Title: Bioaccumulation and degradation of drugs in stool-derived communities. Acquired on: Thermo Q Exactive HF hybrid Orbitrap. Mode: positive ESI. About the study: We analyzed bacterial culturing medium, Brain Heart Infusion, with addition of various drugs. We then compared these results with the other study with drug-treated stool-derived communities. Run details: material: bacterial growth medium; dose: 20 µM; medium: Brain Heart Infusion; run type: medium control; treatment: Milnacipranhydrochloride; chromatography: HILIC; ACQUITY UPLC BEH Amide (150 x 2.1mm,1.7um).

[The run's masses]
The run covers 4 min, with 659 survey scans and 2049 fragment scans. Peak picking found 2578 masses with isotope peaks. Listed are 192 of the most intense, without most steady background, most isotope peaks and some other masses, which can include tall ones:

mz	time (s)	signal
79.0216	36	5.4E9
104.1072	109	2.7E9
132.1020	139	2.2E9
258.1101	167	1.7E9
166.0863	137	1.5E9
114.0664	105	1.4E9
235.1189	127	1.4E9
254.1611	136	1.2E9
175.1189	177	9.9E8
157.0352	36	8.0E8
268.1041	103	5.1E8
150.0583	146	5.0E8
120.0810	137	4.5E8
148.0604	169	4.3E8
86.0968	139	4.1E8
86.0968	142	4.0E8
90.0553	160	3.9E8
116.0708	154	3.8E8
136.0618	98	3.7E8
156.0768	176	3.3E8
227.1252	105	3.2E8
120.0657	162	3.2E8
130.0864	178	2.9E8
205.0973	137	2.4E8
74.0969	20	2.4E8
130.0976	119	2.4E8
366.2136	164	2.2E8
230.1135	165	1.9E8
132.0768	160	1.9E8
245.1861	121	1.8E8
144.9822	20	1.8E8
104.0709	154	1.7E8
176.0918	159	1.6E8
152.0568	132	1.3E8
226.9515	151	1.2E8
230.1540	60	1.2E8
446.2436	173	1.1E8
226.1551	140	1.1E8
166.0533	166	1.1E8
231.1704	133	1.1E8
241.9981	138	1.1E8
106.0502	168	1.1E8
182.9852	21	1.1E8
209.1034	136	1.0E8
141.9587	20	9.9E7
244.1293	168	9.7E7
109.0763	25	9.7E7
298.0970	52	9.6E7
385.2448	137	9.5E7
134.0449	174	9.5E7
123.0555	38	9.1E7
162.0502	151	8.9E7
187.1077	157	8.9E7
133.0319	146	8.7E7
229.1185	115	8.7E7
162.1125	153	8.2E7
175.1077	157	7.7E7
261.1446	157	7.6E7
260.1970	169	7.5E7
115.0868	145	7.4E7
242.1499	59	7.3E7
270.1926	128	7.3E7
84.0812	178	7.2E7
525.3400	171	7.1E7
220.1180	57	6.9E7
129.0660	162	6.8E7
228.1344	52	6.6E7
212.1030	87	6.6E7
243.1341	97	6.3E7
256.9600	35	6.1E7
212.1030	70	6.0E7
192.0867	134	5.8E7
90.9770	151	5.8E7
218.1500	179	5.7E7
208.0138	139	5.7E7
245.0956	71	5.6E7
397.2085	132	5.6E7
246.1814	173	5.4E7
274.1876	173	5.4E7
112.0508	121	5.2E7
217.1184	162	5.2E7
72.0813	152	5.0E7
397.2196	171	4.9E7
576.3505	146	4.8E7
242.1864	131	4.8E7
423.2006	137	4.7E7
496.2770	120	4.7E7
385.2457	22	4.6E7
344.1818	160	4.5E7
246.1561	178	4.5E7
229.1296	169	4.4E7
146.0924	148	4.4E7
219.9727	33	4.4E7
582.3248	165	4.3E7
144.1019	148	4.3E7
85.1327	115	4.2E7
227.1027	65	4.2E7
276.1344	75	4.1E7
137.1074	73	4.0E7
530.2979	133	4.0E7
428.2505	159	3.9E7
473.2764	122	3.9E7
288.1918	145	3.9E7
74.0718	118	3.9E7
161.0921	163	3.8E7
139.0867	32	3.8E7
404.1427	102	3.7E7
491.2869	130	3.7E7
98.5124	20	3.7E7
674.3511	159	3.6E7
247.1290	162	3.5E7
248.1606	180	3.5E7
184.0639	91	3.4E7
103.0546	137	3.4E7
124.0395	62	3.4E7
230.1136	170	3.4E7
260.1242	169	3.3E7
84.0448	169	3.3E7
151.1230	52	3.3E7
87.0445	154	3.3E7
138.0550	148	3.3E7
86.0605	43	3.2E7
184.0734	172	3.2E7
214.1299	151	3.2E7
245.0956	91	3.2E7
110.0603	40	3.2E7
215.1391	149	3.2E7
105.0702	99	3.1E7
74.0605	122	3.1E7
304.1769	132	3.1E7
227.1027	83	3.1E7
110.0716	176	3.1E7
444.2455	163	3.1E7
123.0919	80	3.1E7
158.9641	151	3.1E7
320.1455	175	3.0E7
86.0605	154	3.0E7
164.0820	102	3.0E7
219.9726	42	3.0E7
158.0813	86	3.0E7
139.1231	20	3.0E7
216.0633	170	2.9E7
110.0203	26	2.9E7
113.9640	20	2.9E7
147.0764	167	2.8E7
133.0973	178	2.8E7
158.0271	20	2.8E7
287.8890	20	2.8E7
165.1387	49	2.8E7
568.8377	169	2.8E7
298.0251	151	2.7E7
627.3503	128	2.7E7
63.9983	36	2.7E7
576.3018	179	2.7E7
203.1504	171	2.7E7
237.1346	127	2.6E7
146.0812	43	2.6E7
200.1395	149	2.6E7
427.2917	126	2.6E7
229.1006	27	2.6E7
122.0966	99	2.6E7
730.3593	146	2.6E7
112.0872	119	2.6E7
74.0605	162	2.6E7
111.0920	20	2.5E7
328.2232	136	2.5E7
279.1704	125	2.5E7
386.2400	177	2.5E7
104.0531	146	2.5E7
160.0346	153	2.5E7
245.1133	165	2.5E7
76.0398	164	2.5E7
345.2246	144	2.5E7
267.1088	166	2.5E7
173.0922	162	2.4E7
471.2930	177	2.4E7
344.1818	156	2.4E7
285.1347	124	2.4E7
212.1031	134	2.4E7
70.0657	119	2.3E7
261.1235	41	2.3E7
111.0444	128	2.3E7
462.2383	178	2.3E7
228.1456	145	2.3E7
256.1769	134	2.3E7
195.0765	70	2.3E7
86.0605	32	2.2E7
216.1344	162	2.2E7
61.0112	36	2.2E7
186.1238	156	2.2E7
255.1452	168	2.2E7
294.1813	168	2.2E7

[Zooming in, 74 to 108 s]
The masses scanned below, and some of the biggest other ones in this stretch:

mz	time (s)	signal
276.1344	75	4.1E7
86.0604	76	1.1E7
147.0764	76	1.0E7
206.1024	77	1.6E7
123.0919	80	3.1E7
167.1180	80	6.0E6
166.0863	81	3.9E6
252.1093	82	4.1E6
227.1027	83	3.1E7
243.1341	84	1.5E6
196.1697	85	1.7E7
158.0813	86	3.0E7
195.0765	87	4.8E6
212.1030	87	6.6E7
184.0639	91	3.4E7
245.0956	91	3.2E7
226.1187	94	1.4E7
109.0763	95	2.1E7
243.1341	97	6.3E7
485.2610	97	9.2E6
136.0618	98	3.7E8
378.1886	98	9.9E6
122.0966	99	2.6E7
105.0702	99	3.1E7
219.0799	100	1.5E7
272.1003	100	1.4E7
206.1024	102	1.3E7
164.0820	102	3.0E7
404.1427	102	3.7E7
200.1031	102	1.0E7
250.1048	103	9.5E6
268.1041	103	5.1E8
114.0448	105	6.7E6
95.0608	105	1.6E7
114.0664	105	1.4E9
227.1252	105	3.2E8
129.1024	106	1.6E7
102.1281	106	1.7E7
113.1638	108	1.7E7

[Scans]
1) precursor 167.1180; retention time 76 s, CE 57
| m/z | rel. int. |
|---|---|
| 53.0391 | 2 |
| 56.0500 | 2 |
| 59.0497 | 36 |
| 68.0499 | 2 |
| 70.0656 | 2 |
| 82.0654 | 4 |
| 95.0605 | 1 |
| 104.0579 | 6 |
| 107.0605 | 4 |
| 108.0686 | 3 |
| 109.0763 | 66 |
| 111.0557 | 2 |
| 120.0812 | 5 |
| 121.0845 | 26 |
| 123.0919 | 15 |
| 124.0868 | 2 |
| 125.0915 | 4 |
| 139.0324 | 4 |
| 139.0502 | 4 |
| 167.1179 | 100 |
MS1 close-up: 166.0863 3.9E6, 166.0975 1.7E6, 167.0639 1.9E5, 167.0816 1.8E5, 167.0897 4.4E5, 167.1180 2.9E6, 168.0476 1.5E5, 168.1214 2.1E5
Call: The ion is C9H15N2O+.
Peaks: 59.0497 = C3H7O+; 82.0654 = C5H8N+; 107.0605 = C6H7N2+; 109.0763 = C6H9N2+; 120.0812 = C8H10N+; 123.0919 = C7H11N2+; 167.1179 = C9H15N2O+ precursor

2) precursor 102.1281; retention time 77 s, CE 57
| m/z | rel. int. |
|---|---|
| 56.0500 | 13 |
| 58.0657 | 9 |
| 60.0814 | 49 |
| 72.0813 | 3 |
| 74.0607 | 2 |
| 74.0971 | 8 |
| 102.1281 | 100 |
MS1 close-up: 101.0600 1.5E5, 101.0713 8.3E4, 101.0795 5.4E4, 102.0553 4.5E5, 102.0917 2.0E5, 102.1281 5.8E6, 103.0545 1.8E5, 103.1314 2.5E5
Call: The ion is C6H16N+.
Peaks: 58.0657 = C3H8N+; 60.0814 = C3H10N+; 72.0813 = C4H10N+; 74.0971 = C4H12N+; 102.1281 = C6H16N+ precursor

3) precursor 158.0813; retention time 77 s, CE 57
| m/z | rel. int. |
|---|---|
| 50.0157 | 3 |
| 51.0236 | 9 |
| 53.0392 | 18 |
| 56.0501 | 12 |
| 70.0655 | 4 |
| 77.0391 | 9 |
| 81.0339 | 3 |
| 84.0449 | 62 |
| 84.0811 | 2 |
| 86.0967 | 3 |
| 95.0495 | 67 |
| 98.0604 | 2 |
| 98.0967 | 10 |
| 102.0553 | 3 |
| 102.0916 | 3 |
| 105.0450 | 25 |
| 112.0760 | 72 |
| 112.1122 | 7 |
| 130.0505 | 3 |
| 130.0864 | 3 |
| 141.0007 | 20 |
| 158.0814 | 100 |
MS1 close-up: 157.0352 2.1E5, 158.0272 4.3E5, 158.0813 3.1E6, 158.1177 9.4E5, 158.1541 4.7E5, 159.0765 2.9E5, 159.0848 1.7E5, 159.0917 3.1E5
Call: The ion is C7H12NO3+.
Peaks: 51.0236 = C4H3+; 53.0392 = C4H5+; 56.0501 = C3H6N+; 70.0655 = C4H8N+; 77.0391 = C6H5+; 84.0449 = C4H6NO+; 86.0967 = C5H12N+; 95.0495 = C6H7O+; 102.0916 = C5H12NO+; 112.0760 = C6H10NO+; 130.0864 = C6H12NO2+; 158.0814 = C7H12NO3+ precursor

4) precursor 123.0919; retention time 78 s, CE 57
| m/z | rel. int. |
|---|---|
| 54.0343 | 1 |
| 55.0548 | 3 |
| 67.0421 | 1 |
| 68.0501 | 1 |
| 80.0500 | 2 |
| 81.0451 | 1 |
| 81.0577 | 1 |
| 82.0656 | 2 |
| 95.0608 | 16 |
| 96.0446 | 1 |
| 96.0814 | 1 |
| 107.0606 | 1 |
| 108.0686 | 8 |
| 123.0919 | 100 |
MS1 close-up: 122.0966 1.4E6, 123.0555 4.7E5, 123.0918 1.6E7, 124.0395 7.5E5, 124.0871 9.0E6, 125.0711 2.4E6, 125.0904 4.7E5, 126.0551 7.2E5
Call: The ion is C7H11N2+.
Peaks: 54.0343 = C3H4N+; 55.0548 = C4H7+; 68.0501 = C4H6N+; 80.0500 = C5H6N+; 81.0451 = C4H5N2+; 82.0656 = C5H8N+; 95.0608 = C5H7N2+; 96.0814 = C6H10N+; 107.0606 = C6H7N2+; 108.0686 = C6H8N2+•; 123.0919 = C7H11N2+ precursor

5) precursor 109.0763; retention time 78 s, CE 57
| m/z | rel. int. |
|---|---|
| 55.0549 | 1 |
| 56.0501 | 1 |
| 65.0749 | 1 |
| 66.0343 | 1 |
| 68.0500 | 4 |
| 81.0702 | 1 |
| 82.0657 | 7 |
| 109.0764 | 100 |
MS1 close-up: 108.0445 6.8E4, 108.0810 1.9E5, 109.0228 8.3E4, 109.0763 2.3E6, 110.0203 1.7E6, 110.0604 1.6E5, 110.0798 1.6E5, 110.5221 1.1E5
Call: The ion is C6H9N2+.
Peaks: 55.0549 = C4H7+; 56.0501 = C3H6N+; 66.0343 = C4H4N+; 68.0500 = C4H6N+; 82.0657 = C5H8N+; 109.0764 = C6H9N2+ precursor

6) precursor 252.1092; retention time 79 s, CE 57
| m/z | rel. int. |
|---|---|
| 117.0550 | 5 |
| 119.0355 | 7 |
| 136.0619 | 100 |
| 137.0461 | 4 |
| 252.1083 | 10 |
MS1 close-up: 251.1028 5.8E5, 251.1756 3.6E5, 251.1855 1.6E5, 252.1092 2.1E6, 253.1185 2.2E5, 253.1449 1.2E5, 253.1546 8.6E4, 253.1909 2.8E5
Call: Neutral formula C10H13N5O3 ([M+H]+); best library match Deoxyadenosine, SMILES c1nc(N)c2ncn(C3CC(O)C(CO)O3)c2n1. Could also be 5'-deoxyadenosine (CC1OC(n2cnc3c(N)ncnc32)C(O)C1O). Belongs to Nucleosides, nucleotides, and analogues > Purine nucleosides.
Peaks: 119.0355 = C5H3N4+; 136.0619 = C5H6N5+; 137.0461 = C5H5N4O+; 252.1083 = C10H14N5O3+ precursor

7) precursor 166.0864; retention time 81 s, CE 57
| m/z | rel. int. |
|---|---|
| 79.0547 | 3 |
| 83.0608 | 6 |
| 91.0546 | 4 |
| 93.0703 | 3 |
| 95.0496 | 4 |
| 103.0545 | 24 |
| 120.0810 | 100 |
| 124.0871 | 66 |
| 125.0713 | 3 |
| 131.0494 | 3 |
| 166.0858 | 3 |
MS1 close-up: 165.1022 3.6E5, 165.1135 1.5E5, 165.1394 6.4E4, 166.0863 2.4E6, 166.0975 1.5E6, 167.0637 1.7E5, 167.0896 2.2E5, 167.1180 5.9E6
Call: C9H11NO2, seen as [M+H]+; assigned to Phenylalanine, NC(Cc1ccccc1)C(=O)O.
Structure candidates for C9H11NO2 [M+H]+, most likely first: Phenylalanine, NC(Cc1ccccc1)C(=O)O (0.93); other (0.07)
Peaks: 95.0496 = C6H7O+; 103.0545 = C8H7+; 120.0810 = C8H10N+ phenylalanine immonium; 166.0858 = C9H12NO2+ precursor

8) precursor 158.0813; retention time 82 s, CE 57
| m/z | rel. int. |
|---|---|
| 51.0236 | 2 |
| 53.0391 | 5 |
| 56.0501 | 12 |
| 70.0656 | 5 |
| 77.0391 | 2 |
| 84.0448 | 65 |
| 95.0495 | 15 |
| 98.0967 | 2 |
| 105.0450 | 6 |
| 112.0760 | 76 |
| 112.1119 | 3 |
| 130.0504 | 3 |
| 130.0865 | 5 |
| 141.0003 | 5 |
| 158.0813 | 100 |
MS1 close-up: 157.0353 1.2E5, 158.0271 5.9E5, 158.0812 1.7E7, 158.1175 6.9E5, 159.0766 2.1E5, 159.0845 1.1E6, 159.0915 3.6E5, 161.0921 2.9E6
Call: The ion is C7H12NO3+.
Peaks: 53.0391 = C4H5+; 56.0501 = C3H6N+; 70.0656 = C4H8N+; 84.0448 = C4H6NO+; 95.0495 = C6H7O+; 112.0760 = C6H10NO+; 130.0504 = C5H8NO3+; 130.0865 = C6H12NO2+; 158.0813 = C7H12NO3+ precursor

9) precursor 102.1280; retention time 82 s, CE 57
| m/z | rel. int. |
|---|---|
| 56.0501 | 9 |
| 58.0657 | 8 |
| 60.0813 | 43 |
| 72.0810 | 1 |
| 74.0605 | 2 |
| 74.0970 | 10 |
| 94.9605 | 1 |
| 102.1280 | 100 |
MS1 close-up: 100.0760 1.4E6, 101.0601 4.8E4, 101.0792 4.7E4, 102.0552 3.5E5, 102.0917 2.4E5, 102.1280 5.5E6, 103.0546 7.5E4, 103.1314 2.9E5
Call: The ion is C6H16N+. Class: Organonitrogen compounds.
Peaks: 58.0657 = C3H8N+; 60.0813 = C3H10N+; 74.0970 = C4H12N+; 102.1280 = C6H16N+ precursor

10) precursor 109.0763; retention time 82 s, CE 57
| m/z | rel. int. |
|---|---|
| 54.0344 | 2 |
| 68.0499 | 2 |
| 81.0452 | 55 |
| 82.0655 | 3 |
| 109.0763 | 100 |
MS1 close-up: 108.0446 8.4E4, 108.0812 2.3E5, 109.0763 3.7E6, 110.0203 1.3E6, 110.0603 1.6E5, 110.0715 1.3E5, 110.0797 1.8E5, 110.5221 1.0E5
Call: The ion is C6H9N2+.
Peaks: 54.0344 = C3H4N+; 81.0452 = C4H5N2+; 82.0655 = C5H8N+; 109.0763 = C6H9N2+ precursor

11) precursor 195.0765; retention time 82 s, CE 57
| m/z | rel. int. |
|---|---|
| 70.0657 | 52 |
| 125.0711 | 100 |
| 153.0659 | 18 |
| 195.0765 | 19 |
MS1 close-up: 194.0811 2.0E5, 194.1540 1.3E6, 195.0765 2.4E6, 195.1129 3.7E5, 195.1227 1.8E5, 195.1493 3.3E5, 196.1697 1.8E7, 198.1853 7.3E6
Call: The ion is C9H11N2O3+.
Peaks: 70.0657 = C4H8N+; 125.0711 = C6H9N2O+; 153.0659 = C7H9N2O2+; 195.0765 = C9H11N2O3+ precursor

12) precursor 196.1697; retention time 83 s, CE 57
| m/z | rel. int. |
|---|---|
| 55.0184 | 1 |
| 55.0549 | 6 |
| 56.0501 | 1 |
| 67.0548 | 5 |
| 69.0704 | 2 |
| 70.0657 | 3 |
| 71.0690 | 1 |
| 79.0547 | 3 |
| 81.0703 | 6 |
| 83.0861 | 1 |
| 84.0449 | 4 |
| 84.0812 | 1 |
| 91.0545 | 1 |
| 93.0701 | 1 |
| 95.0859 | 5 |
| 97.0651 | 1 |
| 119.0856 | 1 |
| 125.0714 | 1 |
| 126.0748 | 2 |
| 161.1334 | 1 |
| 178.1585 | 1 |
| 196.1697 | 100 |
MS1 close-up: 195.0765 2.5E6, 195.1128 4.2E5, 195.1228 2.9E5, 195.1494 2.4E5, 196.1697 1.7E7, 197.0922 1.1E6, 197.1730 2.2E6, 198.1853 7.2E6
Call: Ion C12H22NO+, likely [M+H]+ of C12H21NO; structure open.
Structure candidates for C12H21NO [M+H]+, most likely first: 5-[(E)-oct-1-enyl]pyrrolidin-2-one, CCCCCCC=CC1CCC(=O)N1 (0.16); other (0.84)
Peaks: 55.0184 = C3H3O+; 55.0549 = C4H7+; 56.0501 = C3H6N+; 67.0548 = C5H7+; 69.0704 = C5H9+; 70.0657 = C4H8N+; 79.0547 = C6H7+; 81.0703 = C6H9+; 83.0861 = C6H11+; 84.0449 = C4H6NO+; 84.0812 = C5H10N+; 91.0545 = C7H7+; 93.0701 = C7H9+; 95.0859 = C7H11+; 97.0651 = C6H9O+; 119.0856 = C9H11+; 161.1334 = C12H17+; 196.1697 = C12H22NO+ precursor

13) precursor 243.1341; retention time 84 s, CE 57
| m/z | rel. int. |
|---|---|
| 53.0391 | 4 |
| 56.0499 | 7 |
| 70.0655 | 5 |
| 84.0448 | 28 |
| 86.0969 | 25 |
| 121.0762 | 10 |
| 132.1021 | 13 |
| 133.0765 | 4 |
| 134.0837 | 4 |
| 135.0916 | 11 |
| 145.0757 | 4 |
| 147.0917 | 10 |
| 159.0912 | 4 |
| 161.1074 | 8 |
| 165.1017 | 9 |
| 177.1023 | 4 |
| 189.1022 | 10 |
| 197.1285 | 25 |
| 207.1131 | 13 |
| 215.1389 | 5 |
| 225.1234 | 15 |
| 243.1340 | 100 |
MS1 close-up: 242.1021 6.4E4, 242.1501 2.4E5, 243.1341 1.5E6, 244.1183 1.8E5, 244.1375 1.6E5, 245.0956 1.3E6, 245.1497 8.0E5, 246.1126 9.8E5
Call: Ion C11H19N2O4+, likely [M+H]+ of C11H18N2O4; structure open. Class: Diazines.
Peaks: 53.0391 = C4H5+; 56.0499 = C3H6N+; 70.0655 = C4H8N+; 84.0448 = C4H6NO+; 86.0969 = C5H12N+; 121.0762 = C7H9N2+; 132.1021 = C6H14NO2+; 133.0765 = C8H9N2+; 134.0837 = C8H10N2+•; 135.0916 = C8H11N2+; 145.0757 = C9H9N2+; 147.0917 = C9H11N2+; 159.0912 = C10H11N2+; 161.1074 = C10H13N2+; 177.1023 = C10H13N2O+; 189.1022 = C11H13N2O+; 197.1285 = C10H17N2O2+; 207.1131 = C11H15N2O2+; 215.1389 = C10H19N2O3+; 225.1234 = C11H17N2O3+; 243.1340 = C11H19N2O4+ precursor

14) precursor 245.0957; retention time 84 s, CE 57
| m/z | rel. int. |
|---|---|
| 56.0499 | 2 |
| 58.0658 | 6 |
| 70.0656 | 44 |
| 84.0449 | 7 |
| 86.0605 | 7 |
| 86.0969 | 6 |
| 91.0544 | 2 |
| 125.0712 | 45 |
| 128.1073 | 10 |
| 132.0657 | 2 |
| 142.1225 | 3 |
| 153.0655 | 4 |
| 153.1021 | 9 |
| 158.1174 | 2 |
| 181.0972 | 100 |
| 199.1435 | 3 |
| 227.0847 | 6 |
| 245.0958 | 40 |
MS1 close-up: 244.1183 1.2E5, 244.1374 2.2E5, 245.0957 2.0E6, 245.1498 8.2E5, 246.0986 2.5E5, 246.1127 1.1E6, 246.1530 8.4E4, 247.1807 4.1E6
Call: Ion C10H17N2O3S+, likely [M+H]+ of C10H16N2O3S; structure open.
Structure candidates for C10H16N2O3S [M+H]+, most likely first: Cyclo(L-Pro-OMet), C[S+]([O-])CCC1NC(=O)C2CCCN2C1=O (0.49); other (0.51)
Peaks: 58.0658 = C3H8N+; 70.0656 = C4H8N+; 84.0449 = C4H6NO+; 86.0605 = C4H8NO+; 86.0969 = C5H12N+; 125.0712 = C6H9N2O+; 128.1073 = C7H14NO+; 153.0655 = C7H9N2O2+; 153.1021 = C8H13N2O+; 181.0972 = C9H13N2O2+; 227.0847 = C10H15N2O2S+; 245.0958 = C10H17N2O3S+ precursor

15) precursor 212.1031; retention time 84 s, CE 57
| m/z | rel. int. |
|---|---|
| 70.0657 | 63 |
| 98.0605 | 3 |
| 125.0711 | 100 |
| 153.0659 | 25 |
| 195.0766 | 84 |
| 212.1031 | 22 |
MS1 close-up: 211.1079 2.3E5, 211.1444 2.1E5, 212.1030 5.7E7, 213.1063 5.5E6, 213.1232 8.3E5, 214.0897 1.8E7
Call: The ion is C9H14N3O3+. Class: Carboxylic acids and derivatives. May be an in-source fragment.
Peaks: 70.0657 = C4H8N+; 125.0711 = C6H9N2O+; 153.0659 = C7H9N2O2+; 195.0766 = C9H11N2O3+; 212.1031 = C9H14N3O3+ precursor

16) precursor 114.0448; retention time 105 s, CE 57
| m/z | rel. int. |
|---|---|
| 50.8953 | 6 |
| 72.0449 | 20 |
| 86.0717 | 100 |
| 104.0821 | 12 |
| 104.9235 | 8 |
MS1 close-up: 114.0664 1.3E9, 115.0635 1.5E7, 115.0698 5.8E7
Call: By mass alone: 72.0449 C3H6NO+. The spectrum may be mixed.

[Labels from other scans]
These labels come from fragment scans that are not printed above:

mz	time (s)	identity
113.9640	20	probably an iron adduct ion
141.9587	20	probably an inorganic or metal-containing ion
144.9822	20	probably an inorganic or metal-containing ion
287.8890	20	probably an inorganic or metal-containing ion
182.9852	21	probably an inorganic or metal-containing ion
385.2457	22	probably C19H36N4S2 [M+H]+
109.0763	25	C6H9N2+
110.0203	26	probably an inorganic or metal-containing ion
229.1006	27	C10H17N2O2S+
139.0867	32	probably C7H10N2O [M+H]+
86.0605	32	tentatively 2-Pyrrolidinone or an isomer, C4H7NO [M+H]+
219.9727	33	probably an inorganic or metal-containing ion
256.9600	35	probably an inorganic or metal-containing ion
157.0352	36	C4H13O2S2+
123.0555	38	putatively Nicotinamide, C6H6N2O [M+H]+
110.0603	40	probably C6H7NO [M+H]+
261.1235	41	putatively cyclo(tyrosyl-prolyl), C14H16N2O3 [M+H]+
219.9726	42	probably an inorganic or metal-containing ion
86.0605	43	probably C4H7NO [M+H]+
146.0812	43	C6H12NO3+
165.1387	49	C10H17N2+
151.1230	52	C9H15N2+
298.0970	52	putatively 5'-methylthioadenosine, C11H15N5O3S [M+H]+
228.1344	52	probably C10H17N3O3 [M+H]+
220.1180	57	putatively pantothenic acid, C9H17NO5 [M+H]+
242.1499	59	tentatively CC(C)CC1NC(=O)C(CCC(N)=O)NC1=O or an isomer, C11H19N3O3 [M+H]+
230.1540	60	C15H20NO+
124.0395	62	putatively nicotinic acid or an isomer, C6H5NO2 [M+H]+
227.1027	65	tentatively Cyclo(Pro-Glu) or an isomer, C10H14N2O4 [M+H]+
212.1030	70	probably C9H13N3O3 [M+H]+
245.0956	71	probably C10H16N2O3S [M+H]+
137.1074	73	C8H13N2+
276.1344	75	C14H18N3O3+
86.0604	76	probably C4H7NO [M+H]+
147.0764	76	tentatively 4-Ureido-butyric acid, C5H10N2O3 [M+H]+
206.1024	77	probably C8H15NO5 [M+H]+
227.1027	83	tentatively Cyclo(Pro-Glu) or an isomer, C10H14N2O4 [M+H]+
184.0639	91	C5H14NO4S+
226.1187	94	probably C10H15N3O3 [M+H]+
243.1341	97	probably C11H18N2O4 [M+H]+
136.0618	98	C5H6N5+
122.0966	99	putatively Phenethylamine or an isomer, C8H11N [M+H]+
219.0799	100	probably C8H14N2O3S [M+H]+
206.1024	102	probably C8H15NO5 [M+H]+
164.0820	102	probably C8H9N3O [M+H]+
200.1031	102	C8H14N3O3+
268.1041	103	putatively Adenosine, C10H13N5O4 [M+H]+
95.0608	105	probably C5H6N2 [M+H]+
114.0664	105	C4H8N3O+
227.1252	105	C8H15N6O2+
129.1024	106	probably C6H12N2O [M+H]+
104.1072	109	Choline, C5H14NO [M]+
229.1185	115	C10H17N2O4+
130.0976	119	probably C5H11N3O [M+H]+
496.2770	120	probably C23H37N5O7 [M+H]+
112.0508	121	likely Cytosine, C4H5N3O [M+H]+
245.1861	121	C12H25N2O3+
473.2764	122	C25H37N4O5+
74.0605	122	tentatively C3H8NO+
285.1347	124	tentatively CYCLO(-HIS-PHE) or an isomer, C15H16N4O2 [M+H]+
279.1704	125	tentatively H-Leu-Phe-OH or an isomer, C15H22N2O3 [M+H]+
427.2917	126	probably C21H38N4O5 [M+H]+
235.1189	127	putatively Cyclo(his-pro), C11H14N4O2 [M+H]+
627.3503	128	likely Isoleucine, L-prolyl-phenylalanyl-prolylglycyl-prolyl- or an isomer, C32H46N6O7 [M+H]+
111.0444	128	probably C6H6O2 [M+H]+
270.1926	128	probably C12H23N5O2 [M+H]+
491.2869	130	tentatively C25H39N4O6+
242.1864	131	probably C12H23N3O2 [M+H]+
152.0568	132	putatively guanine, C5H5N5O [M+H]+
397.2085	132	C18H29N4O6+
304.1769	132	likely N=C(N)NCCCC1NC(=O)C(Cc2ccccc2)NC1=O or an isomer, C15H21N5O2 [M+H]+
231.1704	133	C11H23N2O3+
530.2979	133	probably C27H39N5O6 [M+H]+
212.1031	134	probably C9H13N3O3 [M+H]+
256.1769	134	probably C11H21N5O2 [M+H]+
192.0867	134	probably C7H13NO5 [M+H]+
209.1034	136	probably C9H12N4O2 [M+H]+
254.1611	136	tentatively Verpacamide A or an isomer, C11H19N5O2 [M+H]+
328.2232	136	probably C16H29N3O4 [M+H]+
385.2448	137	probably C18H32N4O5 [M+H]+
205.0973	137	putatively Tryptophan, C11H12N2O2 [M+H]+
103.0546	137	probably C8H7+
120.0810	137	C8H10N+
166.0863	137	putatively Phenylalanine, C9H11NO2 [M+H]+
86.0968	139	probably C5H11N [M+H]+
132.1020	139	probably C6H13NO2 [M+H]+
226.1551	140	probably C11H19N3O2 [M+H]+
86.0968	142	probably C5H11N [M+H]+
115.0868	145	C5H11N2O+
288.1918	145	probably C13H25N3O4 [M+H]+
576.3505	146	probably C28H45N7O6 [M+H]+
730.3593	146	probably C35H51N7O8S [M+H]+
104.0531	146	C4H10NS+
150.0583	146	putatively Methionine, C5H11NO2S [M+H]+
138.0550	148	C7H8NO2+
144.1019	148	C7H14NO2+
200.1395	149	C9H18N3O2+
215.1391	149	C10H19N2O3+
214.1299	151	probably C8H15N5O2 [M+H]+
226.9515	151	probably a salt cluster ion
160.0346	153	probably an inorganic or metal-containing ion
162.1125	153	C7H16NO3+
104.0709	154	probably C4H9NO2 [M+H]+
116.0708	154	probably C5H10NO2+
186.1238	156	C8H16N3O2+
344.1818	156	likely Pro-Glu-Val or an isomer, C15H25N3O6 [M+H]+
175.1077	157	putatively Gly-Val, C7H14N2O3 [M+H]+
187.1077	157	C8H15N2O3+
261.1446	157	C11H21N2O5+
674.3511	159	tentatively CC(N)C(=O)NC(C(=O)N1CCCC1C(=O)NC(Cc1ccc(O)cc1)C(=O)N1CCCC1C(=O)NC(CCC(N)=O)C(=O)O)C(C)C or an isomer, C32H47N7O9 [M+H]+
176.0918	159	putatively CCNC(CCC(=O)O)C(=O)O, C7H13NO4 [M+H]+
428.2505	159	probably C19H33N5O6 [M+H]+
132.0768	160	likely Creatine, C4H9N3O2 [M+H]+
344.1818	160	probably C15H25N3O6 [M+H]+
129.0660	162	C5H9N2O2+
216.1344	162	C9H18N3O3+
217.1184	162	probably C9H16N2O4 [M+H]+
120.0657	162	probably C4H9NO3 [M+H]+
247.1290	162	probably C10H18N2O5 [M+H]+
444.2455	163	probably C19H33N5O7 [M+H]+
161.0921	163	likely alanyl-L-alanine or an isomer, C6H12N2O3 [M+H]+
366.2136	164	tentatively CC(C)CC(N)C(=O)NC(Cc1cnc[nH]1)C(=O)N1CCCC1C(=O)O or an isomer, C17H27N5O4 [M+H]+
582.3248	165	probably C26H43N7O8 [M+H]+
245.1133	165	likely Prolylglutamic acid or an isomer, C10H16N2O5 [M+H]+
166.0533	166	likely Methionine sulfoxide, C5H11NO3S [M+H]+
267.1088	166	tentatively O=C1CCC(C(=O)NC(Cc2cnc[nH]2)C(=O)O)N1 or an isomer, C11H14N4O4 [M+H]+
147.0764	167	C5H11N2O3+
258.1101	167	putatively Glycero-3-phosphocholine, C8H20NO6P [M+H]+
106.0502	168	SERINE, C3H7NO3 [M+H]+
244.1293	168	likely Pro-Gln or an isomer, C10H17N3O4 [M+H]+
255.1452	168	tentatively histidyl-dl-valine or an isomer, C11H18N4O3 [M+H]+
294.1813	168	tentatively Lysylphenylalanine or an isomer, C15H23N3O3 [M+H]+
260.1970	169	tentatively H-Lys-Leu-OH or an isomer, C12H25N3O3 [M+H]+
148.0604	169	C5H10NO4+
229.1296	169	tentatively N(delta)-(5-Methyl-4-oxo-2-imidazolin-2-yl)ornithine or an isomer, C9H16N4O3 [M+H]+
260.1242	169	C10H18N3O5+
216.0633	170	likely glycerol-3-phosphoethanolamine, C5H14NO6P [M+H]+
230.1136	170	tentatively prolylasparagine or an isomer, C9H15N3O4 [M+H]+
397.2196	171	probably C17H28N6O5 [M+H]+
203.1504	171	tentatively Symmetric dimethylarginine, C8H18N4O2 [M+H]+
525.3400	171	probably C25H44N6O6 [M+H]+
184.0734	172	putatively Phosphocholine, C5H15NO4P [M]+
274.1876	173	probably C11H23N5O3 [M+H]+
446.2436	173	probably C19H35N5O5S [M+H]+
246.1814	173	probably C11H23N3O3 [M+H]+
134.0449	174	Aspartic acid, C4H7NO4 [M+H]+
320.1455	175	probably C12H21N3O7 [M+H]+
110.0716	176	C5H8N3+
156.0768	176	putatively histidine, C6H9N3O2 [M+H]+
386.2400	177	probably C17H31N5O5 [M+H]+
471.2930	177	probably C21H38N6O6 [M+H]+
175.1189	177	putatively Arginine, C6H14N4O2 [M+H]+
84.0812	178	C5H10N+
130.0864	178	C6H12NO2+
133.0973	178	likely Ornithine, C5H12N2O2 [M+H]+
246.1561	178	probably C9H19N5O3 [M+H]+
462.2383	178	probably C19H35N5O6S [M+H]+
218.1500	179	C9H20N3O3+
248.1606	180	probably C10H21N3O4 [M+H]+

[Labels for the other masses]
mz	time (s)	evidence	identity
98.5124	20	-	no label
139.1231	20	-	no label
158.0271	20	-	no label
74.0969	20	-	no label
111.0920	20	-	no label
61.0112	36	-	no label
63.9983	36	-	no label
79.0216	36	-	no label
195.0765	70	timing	probably [M+H-NH3]+ of the molecule that gives 212.1030 (C9H13N3O3)
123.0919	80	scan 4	C7H11N2+
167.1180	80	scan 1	C9H15N2O+
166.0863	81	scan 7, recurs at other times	Phenylalanine, C9H11NO2 [M+H]+ (perhaps background, or a peak's tail)
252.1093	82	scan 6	putatively Deoxyadenosine or an isomer, C10H13N5O3 [M+H]+
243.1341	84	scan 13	probably C11H18N2O4 [M+H]+
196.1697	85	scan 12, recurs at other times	probably C12H21NO [M+H]+ (perhaps background, or a peak's tail)
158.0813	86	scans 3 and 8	C7H12NO3+
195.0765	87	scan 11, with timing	C9H11N2O3+, probably an in-source fragment of the molecule that gives 212.1030 (C9H14N3O3+)
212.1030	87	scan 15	C9H14N3O3+
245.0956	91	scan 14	probably C10H16N2O3S [M+H]+
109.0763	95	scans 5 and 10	C6H9N2+
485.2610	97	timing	probably [2M+H]+ of the molecule that gives 243.1341 (C11H18N2O4)
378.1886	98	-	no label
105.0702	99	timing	probably [M+H-NH3]+ of the molecule that gives 122.0966 (putatively Phenethylamine or an isomer)
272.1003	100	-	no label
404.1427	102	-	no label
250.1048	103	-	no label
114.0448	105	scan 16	no label
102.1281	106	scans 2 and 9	C6H16N+
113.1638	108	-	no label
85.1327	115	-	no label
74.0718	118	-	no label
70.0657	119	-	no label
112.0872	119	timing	probably [M+H-H2O]+ of the molecule that gives 130.0976 (C5H11N3O)
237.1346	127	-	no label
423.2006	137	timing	probably [M+K]+ of the molecule that gives 385.2448 (C18H32N4O5)
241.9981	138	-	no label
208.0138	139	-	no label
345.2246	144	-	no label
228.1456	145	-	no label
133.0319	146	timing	probably [M+H-NH3]+ of the molecule that gives 150.0583 (putatively Methionine)
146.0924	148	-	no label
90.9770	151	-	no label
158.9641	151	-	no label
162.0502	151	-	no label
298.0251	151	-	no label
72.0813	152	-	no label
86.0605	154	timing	probably [M+H-H2O]+ of the molecule that gives 104.0709 (C4H9NO2)
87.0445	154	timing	probably [M+H-NH3]+ of the molecule that gives 104.0709 (C4H9NO2)
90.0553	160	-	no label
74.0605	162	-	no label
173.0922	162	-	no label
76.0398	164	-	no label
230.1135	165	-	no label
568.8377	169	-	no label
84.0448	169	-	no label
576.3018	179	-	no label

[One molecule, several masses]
- At 70 s, 2 masses probably come from one molecule, C9H13N3O3: 212.1030 [M+H]+ and 195.0765 [M+H-NH3]+.
- At 97 s, 2 masses probably come from one molecule, C11H18N2O4: 243.1341 [M+H]+ and 485.2610 [2M+H]+.
- At 99 s, 2 masses probably come from one molecule, putatively Phenethylamine or an isomer (C8H11N): 122.0966 [M+H]+ and 105.0702 [M+H-NH3]+.
- At 119 s, 2 masses probably come from one molecule, C5H11N3O: 130.0976 [M+H]+ and 112.0872 [M+H-H2O]+.
- At 137 s, 2 masses probably come from one molecule, C18H32N4O5: 385.2448 [M+H]+ and 423.2006 [M+K]+.
- At 146 s, 2 masses probably come from one molecule, putatively Methionine (C5H11NO2S): 150.0583 [M+H]+ and 133.0319 [M+H-NH3]+.
- At 154 s, 3 masses probably come from one molecule, C4H9NO2: 104.0709 [M+H]+, 86.0605 [M+H-H2O]+ and 87.0445 [M+H-NH3]+.